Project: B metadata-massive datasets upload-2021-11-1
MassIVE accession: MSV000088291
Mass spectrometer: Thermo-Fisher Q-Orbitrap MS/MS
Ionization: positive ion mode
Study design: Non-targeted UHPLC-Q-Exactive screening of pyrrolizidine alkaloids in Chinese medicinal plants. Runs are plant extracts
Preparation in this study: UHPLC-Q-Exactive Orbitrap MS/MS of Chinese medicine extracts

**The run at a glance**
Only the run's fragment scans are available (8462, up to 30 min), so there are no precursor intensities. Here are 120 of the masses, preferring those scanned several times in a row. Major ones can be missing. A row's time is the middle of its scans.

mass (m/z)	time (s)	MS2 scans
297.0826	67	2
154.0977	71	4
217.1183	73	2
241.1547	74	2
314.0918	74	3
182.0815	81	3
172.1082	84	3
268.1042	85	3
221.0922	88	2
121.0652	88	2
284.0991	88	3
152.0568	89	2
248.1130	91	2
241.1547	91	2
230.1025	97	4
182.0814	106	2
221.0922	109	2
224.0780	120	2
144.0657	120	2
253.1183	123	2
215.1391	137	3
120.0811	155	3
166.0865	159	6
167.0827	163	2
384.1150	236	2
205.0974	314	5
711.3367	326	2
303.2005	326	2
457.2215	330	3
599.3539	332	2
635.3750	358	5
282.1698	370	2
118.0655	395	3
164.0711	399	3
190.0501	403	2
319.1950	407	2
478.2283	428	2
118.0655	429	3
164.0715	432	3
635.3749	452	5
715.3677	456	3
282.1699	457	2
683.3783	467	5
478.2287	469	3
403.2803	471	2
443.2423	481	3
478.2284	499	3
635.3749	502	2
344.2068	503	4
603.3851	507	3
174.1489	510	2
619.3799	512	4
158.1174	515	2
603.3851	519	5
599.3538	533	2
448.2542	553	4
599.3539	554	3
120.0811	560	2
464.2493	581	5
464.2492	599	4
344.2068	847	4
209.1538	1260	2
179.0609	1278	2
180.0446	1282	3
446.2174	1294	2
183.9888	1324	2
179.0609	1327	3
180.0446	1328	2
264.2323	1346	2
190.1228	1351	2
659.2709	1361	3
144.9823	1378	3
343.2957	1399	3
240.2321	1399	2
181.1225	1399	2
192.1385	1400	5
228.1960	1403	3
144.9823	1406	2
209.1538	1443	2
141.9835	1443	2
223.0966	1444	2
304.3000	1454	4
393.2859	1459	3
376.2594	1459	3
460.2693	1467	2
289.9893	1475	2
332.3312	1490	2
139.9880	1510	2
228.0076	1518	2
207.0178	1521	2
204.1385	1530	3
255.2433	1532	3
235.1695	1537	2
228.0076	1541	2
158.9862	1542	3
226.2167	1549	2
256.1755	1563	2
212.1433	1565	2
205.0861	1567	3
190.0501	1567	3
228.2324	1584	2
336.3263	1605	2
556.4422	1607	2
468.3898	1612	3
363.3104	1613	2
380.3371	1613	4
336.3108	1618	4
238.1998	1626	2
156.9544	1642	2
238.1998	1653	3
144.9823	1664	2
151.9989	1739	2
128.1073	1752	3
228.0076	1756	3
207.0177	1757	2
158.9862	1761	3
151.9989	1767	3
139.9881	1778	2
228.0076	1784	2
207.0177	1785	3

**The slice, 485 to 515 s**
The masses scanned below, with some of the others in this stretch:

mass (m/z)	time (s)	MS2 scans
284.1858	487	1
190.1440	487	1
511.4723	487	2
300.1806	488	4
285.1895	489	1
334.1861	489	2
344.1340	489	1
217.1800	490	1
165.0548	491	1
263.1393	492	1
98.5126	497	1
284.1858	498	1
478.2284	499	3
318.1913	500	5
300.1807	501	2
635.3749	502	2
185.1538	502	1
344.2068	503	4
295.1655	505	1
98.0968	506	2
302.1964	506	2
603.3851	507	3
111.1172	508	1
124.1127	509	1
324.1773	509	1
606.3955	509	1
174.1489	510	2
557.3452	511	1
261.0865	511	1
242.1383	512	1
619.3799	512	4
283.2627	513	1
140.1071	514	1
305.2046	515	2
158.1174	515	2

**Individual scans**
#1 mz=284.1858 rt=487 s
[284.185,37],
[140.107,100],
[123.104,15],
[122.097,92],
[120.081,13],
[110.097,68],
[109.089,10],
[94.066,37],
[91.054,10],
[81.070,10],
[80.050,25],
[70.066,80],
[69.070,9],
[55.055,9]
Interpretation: Composition C15H26NO4+; not identified further. (p = 1.00). Class: Pyrrolizines.
Fragment ions: 284.185: C15H26NO4+ (precursor); 140.107: C8H14NO+; 122.097: C8H12N+; 120.081: C8H10N+; 110.097: C7H12N+; 94.066: C6H8N+; 91.054: C7H7+; 81.070: C6H9+; 80.050: C5H6N+; 70.066: C4H8N+; 69.070: C5H9+; 55.055: C4H7+

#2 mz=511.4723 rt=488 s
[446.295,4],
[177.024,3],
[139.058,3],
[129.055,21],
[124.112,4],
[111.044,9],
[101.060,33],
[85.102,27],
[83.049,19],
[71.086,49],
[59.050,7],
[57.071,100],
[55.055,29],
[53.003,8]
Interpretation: Composition C32H63O4+; not identified further. (p = 0.98). Class: Fatty Acyls.
Fragment ions: 129.055: C6H9O3+; 111.044: C6H7O2+; 101.060: C5H9O2+; 85.102: C6H13+; 83.049: C5H7O+; 71.086: C5H11+; 59.050: C3H7O+; 57.071: C4H9+; 55.055: C4H7+; 53.003: C3HO+

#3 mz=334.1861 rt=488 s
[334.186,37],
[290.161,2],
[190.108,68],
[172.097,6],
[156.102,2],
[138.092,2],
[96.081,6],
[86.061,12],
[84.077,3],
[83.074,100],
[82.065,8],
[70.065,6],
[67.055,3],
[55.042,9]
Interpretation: Composition C15H28NO7+; not identified further. (p = 0.99). Class: Pyrrolizidines.
Fragment ions: 334.186: C15H28NO7+ (precursor); 190.108: C8H16NO4+; 172.097: C8H14NO3+; 96.081: C6H10N+; 86.061: C4H8NO+; 82.065: C5H8N+; 70.065: C4H8N+

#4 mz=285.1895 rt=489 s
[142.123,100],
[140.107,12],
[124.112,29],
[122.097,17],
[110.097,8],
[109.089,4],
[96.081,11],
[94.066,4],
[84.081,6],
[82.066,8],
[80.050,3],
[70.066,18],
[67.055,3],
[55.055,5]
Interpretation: Composition C15H26NO4+; not identified further. The selected precursor is its M+1 isotope peak. (p = 0.92)

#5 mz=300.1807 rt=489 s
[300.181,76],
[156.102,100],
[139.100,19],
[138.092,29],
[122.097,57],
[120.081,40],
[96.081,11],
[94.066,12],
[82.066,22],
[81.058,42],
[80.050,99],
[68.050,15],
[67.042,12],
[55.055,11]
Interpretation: Composition C15H26NO5+; not identified further. (p = 1.00).
Fragment ions: 300.181: C15H26NO5+ (precursor); 156.102: C8H14NO2+; 138.092: C8H12NO+; 122.097: C8H12N+; 120.081: C8H10N+; 96.081: C6H10N+; 94.066: C6H8N+; 82.066: C5H8N+; 80.050: C5H6N+; 68.050: C4H6N+; 55.055: C4H7+

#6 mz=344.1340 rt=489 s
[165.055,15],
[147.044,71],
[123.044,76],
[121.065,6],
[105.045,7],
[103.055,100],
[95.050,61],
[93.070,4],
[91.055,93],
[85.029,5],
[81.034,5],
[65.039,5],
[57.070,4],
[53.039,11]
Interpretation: Likely formula C15H18O8 ([M+NH4]+, ion C15H22NO8+). (p = 0.75).
Chance of each structure for C15H18O8 [M+NH4]+: O=C(O)C=Cc1ccccc1OC1OC(CO)C(O)C(O)C1O (0.11); O=C(C=Cc1ccccc1O)OC1OC(CO)C(O)C(O)C1O (0.03); not listed (0.86)
Fragment ions: 165.055: C9H9O3+; 147.044: C9H7O2+; 123.044: C7H7O2+; 121.065: C8H9O+; 103.055: C8H7+; 95.050: C6H7O+; 91.055: C7H7+; 85.029: C4H5O2+; 81.034: C5H5O+; 65.039: C5H5+; 53.039: C4H5+

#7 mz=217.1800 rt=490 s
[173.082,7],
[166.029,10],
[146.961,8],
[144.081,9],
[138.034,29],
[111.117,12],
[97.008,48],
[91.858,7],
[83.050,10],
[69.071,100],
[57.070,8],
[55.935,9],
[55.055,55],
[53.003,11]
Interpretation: Likely formula C12H24O3 ([M+H]+, ion C12H25O3+). (p = 0.93).
Chance of each structure for C12H24O3 [M+H]+: CC(C)C(=O)OCC(C)(C)C(O)C(C)C (0.07); (1-hydroxy-2,2,4-trimethylpentan-3-yl) 2-methylpropanoate, CC(C)C(=O)OC(C(C)C)C(C)(C)CO (0.04); not listed (0.89)
Fragment ions: 111.117: C8H15+; 83.050: C5H7O+; 69.071: C5H9+; 57.070: C4H9+; 55.055: C4H7+; 53.003: C3HO+

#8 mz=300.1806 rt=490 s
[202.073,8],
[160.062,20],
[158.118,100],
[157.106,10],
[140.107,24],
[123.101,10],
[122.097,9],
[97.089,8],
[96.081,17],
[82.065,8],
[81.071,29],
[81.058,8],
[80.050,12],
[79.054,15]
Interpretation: Composition C15H26NO5+; not identified further. (p = 1.00).
Fragment ions: 158.118: C8H16NO2+; 140.107: C8H14NO+; 122.097: C8H12N+; 96.081: C6H10N+; 82.065: C5H8N+; 81.071: C6H9+; 80.050: C5H6N+; 79.054: C6H7+

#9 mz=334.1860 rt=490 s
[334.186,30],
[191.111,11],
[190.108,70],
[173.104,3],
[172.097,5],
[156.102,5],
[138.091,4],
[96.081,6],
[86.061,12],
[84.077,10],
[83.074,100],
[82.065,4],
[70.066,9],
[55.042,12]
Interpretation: Likely formula C15H27NO7 ([M+H]+, ion C15H28NO7+). (p = 0.97). Class: Pyrrolizidines.
Fragment ions: 334.186: C15H28NO7+ (precursor); 190.108: C8H16NO4+; 172.097: C8H14NO3+; 156.102: C8H14NO2+; 96.081: C6H10N+; 86.061: C4H8NO+; 82.065: C5H8N+; 70.066: C4H8N+

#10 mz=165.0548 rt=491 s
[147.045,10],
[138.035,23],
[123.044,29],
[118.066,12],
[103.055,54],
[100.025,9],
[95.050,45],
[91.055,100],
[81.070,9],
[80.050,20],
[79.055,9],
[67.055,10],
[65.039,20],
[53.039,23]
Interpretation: Composition C9H9O3+; not identified further. (p = 1.00).
Fragment ions: 147.045: C9H7O2+ (loss of H2O); 123.044: C7H7O2+ (loss of C2H2O); 103.055: C8H7+ (loss of CH2O3); 95.050: C6H7O+ (loss of C3H2O2); 91.055: C7H7+ (loss of C2H2O3); 81.070: C6H9+ (loss of C3O3); 79.055: C6H7+ (loss of C3H2O3); 67.055: C5H7+ (loss of C4H2O3); 65.039: C5H5+; 53.039: C4H5+

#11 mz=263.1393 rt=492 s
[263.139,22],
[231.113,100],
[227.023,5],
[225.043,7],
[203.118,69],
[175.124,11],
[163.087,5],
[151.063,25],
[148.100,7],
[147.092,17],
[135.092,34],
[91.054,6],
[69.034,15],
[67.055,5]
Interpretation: Likely formula C14H18N2O3 ([M+H]+, ion C14H19N2O3+). (p = 0.74).
Fragment ions: 263.139: C14H19N2O3+ (precursor); 231.113: C13H15N2O2+ (loss of CH4O); 203.118: C12H15N2O+ (loss of C2H4O2); 163.087: C9H11N2O+; 151.063: C8H9NO2+•; 147.092: C9H11N2+; 135.092: C8H11N2+; 91.054: C7H7+; 69.034: C4H5O+; 67.055: C5H7+

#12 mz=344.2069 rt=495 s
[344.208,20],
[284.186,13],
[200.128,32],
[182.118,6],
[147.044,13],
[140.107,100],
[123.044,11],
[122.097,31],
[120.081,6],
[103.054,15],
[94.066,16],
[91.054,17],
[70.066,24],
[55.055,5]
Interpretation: Likely formula C17H29NO6 ([M+H]+, ion C17H30NO6+). (p = 0.96). Class: Pyrrolizidines.
Chance of each structure for C17H29NO6 [M+H]+: CC(=O)OC1CCN2CCC(COC(=O)C(O)(C(C)C)C(C)O)C12 (in silico) (0.12); not listed (0.88)
Fragment ions: 344.208: C17H30NO6+ (precursor); 284.186: C15H26NO4+ (loss of C2H4O2); 200.128: C10H18NO3+; 182.118: C10H16NO2+; 147.044: C9H7O2+; 140.107: C8H14NO+; 123.044: C7H7O2+; 122.097: C8H12N+; 120.081: C8H10N+; 103.054: C8H7+; 94.066: C6H8N+; 91.054: C7H7+; 70.066: C4H8N+; 55.055: C4H7+

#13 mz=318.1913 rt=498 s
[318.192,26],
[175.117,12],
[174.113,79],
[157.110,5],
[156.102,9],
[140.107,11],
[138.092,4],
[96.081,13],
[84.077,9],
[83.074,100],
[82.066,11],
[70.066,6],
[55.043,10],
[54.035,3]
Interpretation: Likely formula C15H27NO6 ([M+H]+, ion C15H28NO6+). (p = 0.99). Class: Pyrrolizidines.
Chance of each structure for C15H27NO6 [M+H]+: CC(C)C(O)(C(=O)OCC1CC[N+]2([O-])CCC(O)C12)C(C)O (0.37); CC(C)C(O)(C(=O)OC1CC[N+]2([O-])CCC(CO)C12)C(C)O (0.08); not listed (0.55)
Fragment ions: 318.192: C15H28NO6+ (precursor); 174.113: C8H16NO3+; 156.102: C8H14NO2+; 140.107: C8H14NO+; 96.081: C6H10N+; 82.066: C5H8N+; 70.066: C4H8N+

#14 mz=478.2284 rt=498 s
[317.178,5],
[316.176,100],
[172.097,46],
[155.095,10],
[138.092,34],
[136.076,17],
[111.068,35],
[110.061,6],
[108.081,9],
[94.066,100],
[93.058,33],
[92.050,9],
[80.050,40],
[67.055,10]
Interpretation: Likely formula C21H35NO11 ([M+H]+, ion C21H36NO11+). (p = 0.96).
Fragment ions: 316.176: C15H26NO6+; 172.097: C8H14NO3+; 138.092: C8H12NO+; 136.076: C8H10NO+; 110.061: C6H8NO+; 108.081: C7H10N+; 94.066: C6H8N+; 93.058: C6H7N+•; 92.050: C6H6N+; 80.050: C5H6N+; 67.055: C5H7+

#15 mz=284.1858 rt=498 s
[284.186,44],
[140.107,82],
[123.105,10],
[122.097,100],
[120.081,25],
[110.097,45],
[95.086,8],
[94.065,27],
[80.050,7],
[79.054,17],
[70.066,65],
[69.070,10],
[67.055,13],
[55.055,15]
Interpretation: Composition C15H26NO4+; not identified further. (p = 1.00). Class: Pyrrolizines.
Fragment ions: 284.186: C15H26NO4+ (precursor); 140.107: C8H14NO+; 122.097: C8H12N+; 120.081: C8H10N+; 110.097: C7H12N+; 95.086: C7H11+; 94.065: C6H8N+; 80.050: C5H6N+; 79.054: C6H7+; 70.066: C4H8N+; 69.070: C5H9+; 67.055: C5H7+; 55.055: C4H7+

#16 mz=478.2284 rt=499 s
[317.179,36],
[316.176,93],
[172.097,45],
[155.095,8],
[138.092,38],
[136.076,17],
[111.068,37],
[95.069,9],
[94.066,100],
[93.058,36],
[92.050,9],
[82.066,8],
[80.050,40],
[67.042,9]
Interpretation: Likely formula C21H35NO11 ([M+H]+, ion C21H36NO11+). (p = 0.96).
Fragment ions: 316.176: C15H26NO6+; 172.097: C8H14NO3+; 138.092: C8H12NO+; 136.076: C8H10NO+; 94.066: C6H8N+; 93.058: C6H7N+•; 92.050: C6H6N+; 82.066: C5H8N+; 80.050: C5H6N+

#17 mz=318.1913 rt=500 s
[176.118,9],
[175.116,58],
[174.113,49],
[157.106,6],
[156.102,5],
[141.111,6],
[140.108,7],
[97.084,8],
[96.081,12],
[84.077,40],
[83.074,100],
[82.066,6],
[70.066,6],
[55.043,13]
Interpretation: Likely formula C15H27NO6 ([M+H]+, ion C15H28NO6+). (p = 0.97). Class: Pyrrolizidines.
Chance of each structure for C15H27NO6 [M+H]+: CC(C)C(O)(C(=O)OCC1CC[N+]2([O-])CCC(O)C12)C(C)O (0.36); CC(C)C(O)(C(=O)OC1CC[N+]2([O-])CCC(CO)C12)C(C)O (0.08); not listed (0.56)
Fragment ions: 174.113: C8H16NO3+; 156.102: C8H14NO2+; 140.108: C8H14NO+; 96.081: C6H10N+; 82.066: C5H8N+; 70.066: C4H8N+

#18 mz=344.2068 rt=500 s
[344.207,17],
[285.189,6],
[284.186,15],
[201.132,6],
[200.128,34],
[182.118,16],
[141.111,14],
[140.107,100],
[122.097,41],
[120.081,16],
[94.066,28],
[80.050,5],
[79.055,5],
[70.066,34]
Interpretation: Likely formula C17H29NO6 ([M+H]+, ion C17H30NO6+). (p = 0.98). Class: Pyrrolizidines.
Chance of each structure for C17H29NO6 [M+H]+: CC(=O)OC1CCN2CCC(COC(=O)C(O)(C(C)C)C(C)O)C12 (in silico) (0.12); not listed (0.88)
Fragment ions: 344.207: C17H30NO6+ (precursor); 284.186: C15H26NO4+ (loss of C2H4O2); 200.128: C10H18NO3+; 182.118: C10H16NO2+; 140.107: C8H14NO+; 122.097: C8H12N+; 120.081: C8H10N+; 94.066: C6H8N+; 80.050: C5H6N+; 79.055: C6H7+; 70.066: C4H8N+

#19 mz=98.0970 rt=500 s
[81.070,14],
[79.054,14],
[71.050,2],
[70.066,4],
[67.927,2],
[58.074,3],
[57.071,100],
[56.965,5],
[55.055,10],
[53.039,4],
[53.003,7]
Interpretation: Composition C6H12N+; not identified further. (p = 0.91).
Fragment ions: 81.070: C6H9+ (loss of NH3); 57.071: C4H9+ (loss of C2H3N); 55.055: C4H7+ (loss of C2H5N)

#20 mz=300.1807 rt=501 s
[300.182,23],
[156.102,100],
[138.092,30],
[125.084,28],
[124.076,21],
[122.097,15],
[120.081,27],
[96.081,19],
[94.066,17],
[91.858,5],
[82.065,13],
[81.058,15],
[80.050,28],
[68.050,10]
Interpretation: C15H25NO5, [M+H]+: Rinderine or an isomer (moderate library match). CC(C)C(O)(C(=O)OCC1=CCN2CCC(O)C12)C(C)O. (Alkaloids and derivatives).
Fragment ions: 300.182: C15H26NO5+ (precursor); 156.102: C8H14NO2+; 138.092: C8H12NO+; 122.097: C8H12N+; 120.081: C8H10N+; 96.081: C6H10N+; 94.066: C6H8N+; 82.065: C5H8N+; 80.050: C5H6N+; 68.050: C4H6N+

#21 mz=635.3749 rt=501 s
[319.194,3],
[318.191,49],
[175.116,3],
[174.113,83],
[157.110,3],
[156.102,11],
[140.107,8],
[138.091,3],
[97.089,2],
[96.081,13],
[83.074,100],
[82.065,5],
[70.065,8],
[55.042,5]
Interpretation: Likely formula C15H27NO6 ([2M+H]+, ion C30H55N2O12+). (p = 0.85). Class: Pyrrolizidines. Another ion of the same compound would help confirm this.
Fragment ions: 318.191: C15H28NO6+; 174.113: C8H16NO3+; 156.102: C8H14NO2+; 140.107: C8H14NO+; 96.081: C6H10N+; 82.065: C5H8N+; 70.065: C4H8N+

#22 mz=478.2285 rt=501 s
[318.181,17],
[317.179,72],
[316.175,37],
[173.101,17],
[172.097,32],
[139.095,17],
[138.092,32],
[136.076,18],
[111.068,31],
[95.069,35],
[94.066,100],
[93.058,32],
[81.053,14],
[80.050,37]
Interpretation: Likely formula C21H35NO11 ([M+H]+, ion C21H36NO11+). (p = 0.95).
Fragment ions: 172.097: C8H14NO3+; 138.092: C8H12NO+; 136.076: C8H10NO+; 94.066: C6H8N+; 93.058: C6H7N+•; 80.050: C5H6N+

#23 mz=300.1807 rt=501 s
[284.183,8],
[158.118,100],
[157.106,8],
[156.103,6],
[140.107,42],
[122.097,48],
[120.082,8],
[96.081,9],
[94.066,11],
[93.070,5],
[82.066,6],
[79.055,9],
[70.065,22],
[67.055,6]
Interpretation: Composition C15H26NO5+; not identified further. (p = 1.00).
Fragment ions: 158.118: C8H16NO2+; 156.103: C8H14NO2+; 140.107: C8H14NO+; 122.097: C8H12N+; 120.082: C8H10N+; 96.081: C6H10N+; 94.066: C6H8N+; 93.070: C7H9+; 82.066: C5H8N+; 79.055: C6H7+; 70.065: C4H8N+; 67.055: C5H7+

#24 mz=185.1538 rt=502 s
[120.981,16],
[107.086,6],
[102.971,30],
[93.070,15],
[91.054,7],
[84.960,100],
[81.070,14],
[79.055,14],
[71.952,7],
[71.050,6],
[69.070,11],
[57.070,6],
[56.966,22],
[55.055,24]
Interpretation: Likely formula C11H20O2 ([M+H]+, ion C11H21O2+). Some main peaks are unassigned, so the spectrum may be mixed.

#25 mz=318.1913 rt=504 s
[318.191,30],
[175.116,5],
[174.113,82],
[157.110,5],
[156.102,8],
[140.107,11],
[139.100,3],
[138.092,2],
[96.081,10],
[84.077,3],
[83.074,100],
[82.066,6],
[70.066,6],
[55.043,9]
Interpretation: Composition C15H28NO6+; not identified further. (p = 1.00). Class: Pyrrolizidines.
Fragment ions: 318.191: C15H28NO6+ (precursor); 174.113: C8H16NO3+; 156.102: C8H14NO2+; 140.107: C8H14NO+; 96.081: C6H10N+; 82.066: C5H8N+; 70.066: C4H8N+

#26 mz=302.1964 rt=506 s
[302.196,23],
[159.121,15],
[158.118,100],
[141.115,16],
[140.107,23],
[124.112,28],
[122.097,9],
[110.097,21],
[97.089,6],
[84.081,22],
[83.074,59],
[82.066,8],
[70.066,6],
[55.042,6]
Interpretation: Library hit: Trachelanthine; C15H27NO5; [M+H]+; C1C[N+]2([O-])CCCC2C1COC(=O)C(O)(C(C)C)C(C)O. (Pyrrolizidines).
Fragment ions: 302.196: C15H28NO5+ (precursor); 158.118: C8H16NO2+; 140.107: C8H14NO+; 124.112: C8H14N+; 122.097: C8H12N+; 110.097: C7H12N+; 84.081: C5H10N+; 82.066: C5H8N+; 70.066: C4H8N+ pyrrolinium (proline/pyrrolidine immonium)

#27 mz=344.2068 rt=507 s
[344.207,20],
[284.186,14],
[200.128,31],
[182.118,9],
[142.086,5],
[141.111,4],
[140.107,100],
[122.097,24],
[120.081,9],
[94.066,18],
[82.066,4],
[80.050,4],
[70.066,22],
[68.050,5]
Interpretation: Likely formula C17H29NO6 ([M+H]+, ion C17H30NO6+). (p = 0.99). Class: Pyrrolizidines.
Chance of each structure for C17H29NO6 [M+H]+: CC(=O)OC1CCN2CCC(COC(=O)C(O)(C(C)C)C(C)O)C12 (in silico) (0.12); not listed (0.88)
Fragment ions: 344.207: C17H30NO6+ (precursor); 284.186: C15H26NO4+ (loss of C2H4O2); 200.128: C10H18NO3+; 182.118: C10H16NO2+; 142.086: C7H12NO2+; 140.107: C8H14NO+; 122.097: C8H12N+; 120.081: C8H10N+; 94.066: C6H8N+; 82.066: C5H8N+; 70.066: C4H8N+; 68.050: C4H6N+

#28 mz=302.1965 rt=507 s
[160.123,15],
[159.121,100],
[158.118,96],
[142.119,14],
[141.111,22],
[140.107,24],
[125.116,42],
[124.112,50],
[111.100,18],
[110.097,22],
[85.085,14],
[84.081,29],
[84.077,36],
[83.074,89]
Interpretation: Composition C15H28NO5+; not identified further. (p = 1.00). Class: Pyrrolizidines.
Fragment ions: 158.118: C8H16NO2+; 140.107: C8H14NO+; 124.112: C8H14N+; 110.097: C7H12N+; 84.081: C5H10N+

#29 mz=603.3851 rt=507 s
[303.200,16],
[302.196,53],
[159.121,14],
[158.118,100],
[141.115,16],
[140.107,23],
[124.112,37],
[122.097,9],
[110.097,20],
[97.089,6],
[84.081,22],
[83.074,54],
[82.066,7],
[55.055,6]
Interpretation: [2M+H]+ of C15H27NO5; best candidate, uncertain: Trachelanthine, CC(C)C(O)(C(=O)OCC1CC[N+]2([O-])CCCC12)C(C)O. Another ion of the same compound would help confirm this. (p = 0.66).
Fragment ions: 302.196: C15H28NO5+; 158.118: C8H16NO2+; 140.107: C8H14NO+; 124.112: C8H14N+; 122.097: C8H12N+; 110.097: C7H12N+; 84.081: C5H10N+; 82.066: C5H8N+; 55.055: C4H7+

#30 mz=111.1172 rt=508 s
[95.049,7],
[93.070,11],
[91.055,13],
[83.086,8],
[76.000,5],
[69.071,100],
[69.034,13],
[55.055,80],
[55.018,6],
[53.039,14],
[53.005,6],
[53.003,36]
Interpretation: Composition C8H15+; not identified further. (p = 0.98).
Chance of each structure for C8H16O [M+H-H2O]+: Octanal, CCCCCCCC=O (0.14); 2-Octanone, CCCCCCC(C)=O (0.05); 1-Octen-3-ol, C=CC(O)CCCCC (0.04); not listed (0.77)
Fragment ions: 83.086: C6H11+ (loss of C2H4); 69.071: C5H9+ (loss of C3H6); 55.055: C4H7+ (loss of C4H8); 53.039: C4H5+ (loss of C4H10)

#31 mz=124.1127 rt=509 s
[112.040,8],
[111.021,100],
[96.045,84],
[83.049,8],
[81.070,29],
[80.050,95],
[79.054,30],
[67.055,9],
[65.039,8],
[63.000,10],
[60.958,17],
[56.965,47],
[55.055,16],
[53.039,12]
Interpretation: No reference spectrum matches. No formula scored well. Mass differences fit C2H7N to 79.054. Fragments with one fitting formula: 81.070 C6H9+, 79.054 C6H7+, 67.055 C5H7+, 65.039 C5H5+, 55.055 C4H7+, 53.039 C4H5+.

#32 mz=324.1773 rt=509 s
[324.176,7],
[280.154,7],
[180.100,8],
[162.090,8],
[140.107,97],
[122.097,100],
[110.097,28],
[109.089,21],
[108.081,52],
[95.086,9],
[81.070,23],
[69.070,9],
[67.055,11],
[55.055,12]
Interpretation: Appears at about the same time as scan 29, and the two masses fit one molecule, C15H27NO5, as [2M+H]+ there and [M+Na]+ here. [M+Na]+ of C15H27NO5; best candidate, uncertain: Trachelanthine, CC(C)C(O)(C(=O)OCC1CC[N+]2([O-])CCCC12)C(C)O. Another ion of the same compound would help confirm this. (p = 0.51).
Fragment ions: 324.176: C15H27NNaO5+ (precursor); 280.154: C13H23NNaO4+ (loss of C2H4O); 180.100: C8H15NNaO2+; 162.090: C8H13NNaO+; 140.107: C8H14NO+; 122.097: C8H12N+; 110.097: C7H12N+; 108.081: C7H10N+; 95.086: C7H11+; 81.070: C6H9+; 69.070: C5H9+; 67.055: C5H7+; 55.055: C4H7+

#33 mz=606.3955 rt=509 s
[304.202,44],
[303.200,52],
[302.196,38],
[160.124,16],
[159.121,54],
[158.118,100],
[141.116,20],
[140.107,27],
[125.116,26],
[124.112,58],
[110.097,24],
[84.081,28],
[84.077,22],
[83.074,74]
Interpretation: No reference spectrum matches. No formula scored well. Fragments with one fitting formula: 158.118 C8H16NO2+, 140.107 C8H14NO+, 124.112 C8H14N+, 110.097 C7H12N+, 84.081 C5H10N+.

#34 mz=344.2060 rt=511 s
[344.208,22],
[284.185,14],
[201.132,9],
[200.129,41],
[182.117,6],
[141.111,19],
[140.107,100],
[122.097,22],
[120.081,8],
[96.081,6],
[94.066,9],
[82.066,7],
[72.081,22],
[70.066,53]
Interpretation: Likely formula C17H29NO6 ([M+H]+, ion C17H30NO6+). (p = 0.98). Class: Pyrrolizidines.
Chance of each structure for C17H29NO6 [M+H]+: CC(=O)OC1CCN2CCC(COC(=O)C(O)(C(C)C)C(C)O)C12 (in silico) (0.12); not listed (0.88)
Fragment ions: 344.208: C17H30NO6+ (precursor); 200.129: C10H18NO3+; 182.117: C10H16NO2+; 140.107: C8H14NO+; 122.097: C8H12N+; 120.081: C8H10N+; 96.081: C6H10N+; 94.066: C6H8N+; 82.066: C5H8N+; 72.081: C4H10N+; 70.066: C4H8N+

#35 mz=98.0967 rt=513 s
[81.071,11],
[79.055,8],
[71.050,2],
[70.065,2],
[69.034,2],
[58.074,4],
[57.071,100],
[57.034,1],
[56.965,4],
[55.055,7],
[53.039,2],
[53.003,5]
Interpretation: Composition C6H12N+; not identified further. (p = 0.91).
Fragment ions: 81.071: C6H9+ (loss of NH3); 57.071: C4H9+ (loss of C2H3N); 55.055: C4H7+ (loss of C2H5N)

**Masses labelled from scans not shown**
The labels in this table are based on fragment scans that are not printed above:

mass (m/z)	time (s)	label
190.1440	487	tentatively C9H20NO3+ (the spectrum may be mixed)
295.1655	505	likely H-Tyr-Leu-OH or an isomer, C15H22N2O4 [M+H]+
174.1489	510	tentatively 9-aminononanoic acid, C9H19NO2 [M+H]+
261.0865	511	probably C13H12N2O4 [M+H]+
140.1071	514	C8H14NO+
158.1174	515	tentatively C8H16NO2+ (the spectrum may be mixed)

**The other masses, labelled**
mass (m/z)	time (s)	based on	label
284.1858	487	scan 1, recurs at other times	C15H26NO4+ (perhaps background, or a peak's tail)
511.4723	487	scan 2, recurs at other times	C32H63O4+ (perhaps background, or a peak's tail)
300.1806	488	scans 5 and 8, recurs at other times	C15H26NO5+ (perhaps background, or a peak's tail)
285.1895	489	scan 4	perhaps an isotope peak of C15H26NO4+
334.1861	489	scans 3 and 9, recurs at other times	probably C15H27NO7 [M+H]+ (perhaps background, or a peak's tail)
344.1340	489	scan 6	probably C15H18O8 [M+NH4]+
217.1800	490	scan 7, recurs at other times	probably C12H24O3 [M+H]+ (perhaps background, or a peak's tail)
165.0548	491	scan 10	C9H9O3+
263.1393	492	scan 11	probably C14H18N2O3 [M+H]+
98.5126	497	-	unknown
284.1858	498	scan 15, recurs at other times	C15H26NO4+ (perhaps background, or a peak's tail)
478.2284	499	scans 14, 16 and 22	probably C21H35NO11 [M+H]+
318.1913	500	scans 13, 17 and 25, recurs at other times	probably C15H27NO6 [M+H]+ (perhaps background, or a peak's tail)
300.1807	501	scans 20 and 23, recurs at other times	tentatively Rinderine or an isomer, C15H25NO5 [M+H]+ (perhaps background, or a peak's tail)
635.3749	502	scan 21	probably C15H27NO6 [2M+H]+
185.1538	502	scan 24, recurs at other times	probably C11H20O2 [M+H]+ (the spectrum may be mixed) (perhaps background, or a peak's tail)
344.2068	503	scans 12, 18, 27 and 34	probably C17H29NO6 [M+H]+
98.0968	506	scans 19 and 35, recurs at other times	C6H12N+ (perhaps background, or a peak's tail)
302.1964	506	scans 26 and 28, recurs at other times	putatively Trachelanthine, C15H27NO5 [M+H]+ (perhaps background, or a peak's tail)
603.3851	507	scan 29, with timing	probably [2M+H]+ of the molecule that gives 324.1773 (tentatively Trachelanthine)
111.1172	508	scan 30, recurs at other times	C8H15+ (perhaps background, or a peak's tail)
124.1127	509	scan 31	unknown
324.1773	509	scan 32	tentatively Trachelanthine, C15H27NO5 [M+Na]+
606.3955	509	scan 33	unknown
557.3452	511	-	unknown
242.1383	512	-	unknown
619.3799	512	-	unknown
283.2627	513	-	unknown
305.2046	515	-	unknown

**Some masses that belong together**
- At 509 s, 2 masses probably come from one molecule, tentatively Trachelanthine (C15H27NO5): 324.1773 [M+Na]+ and 603.3851 [2M+H]+.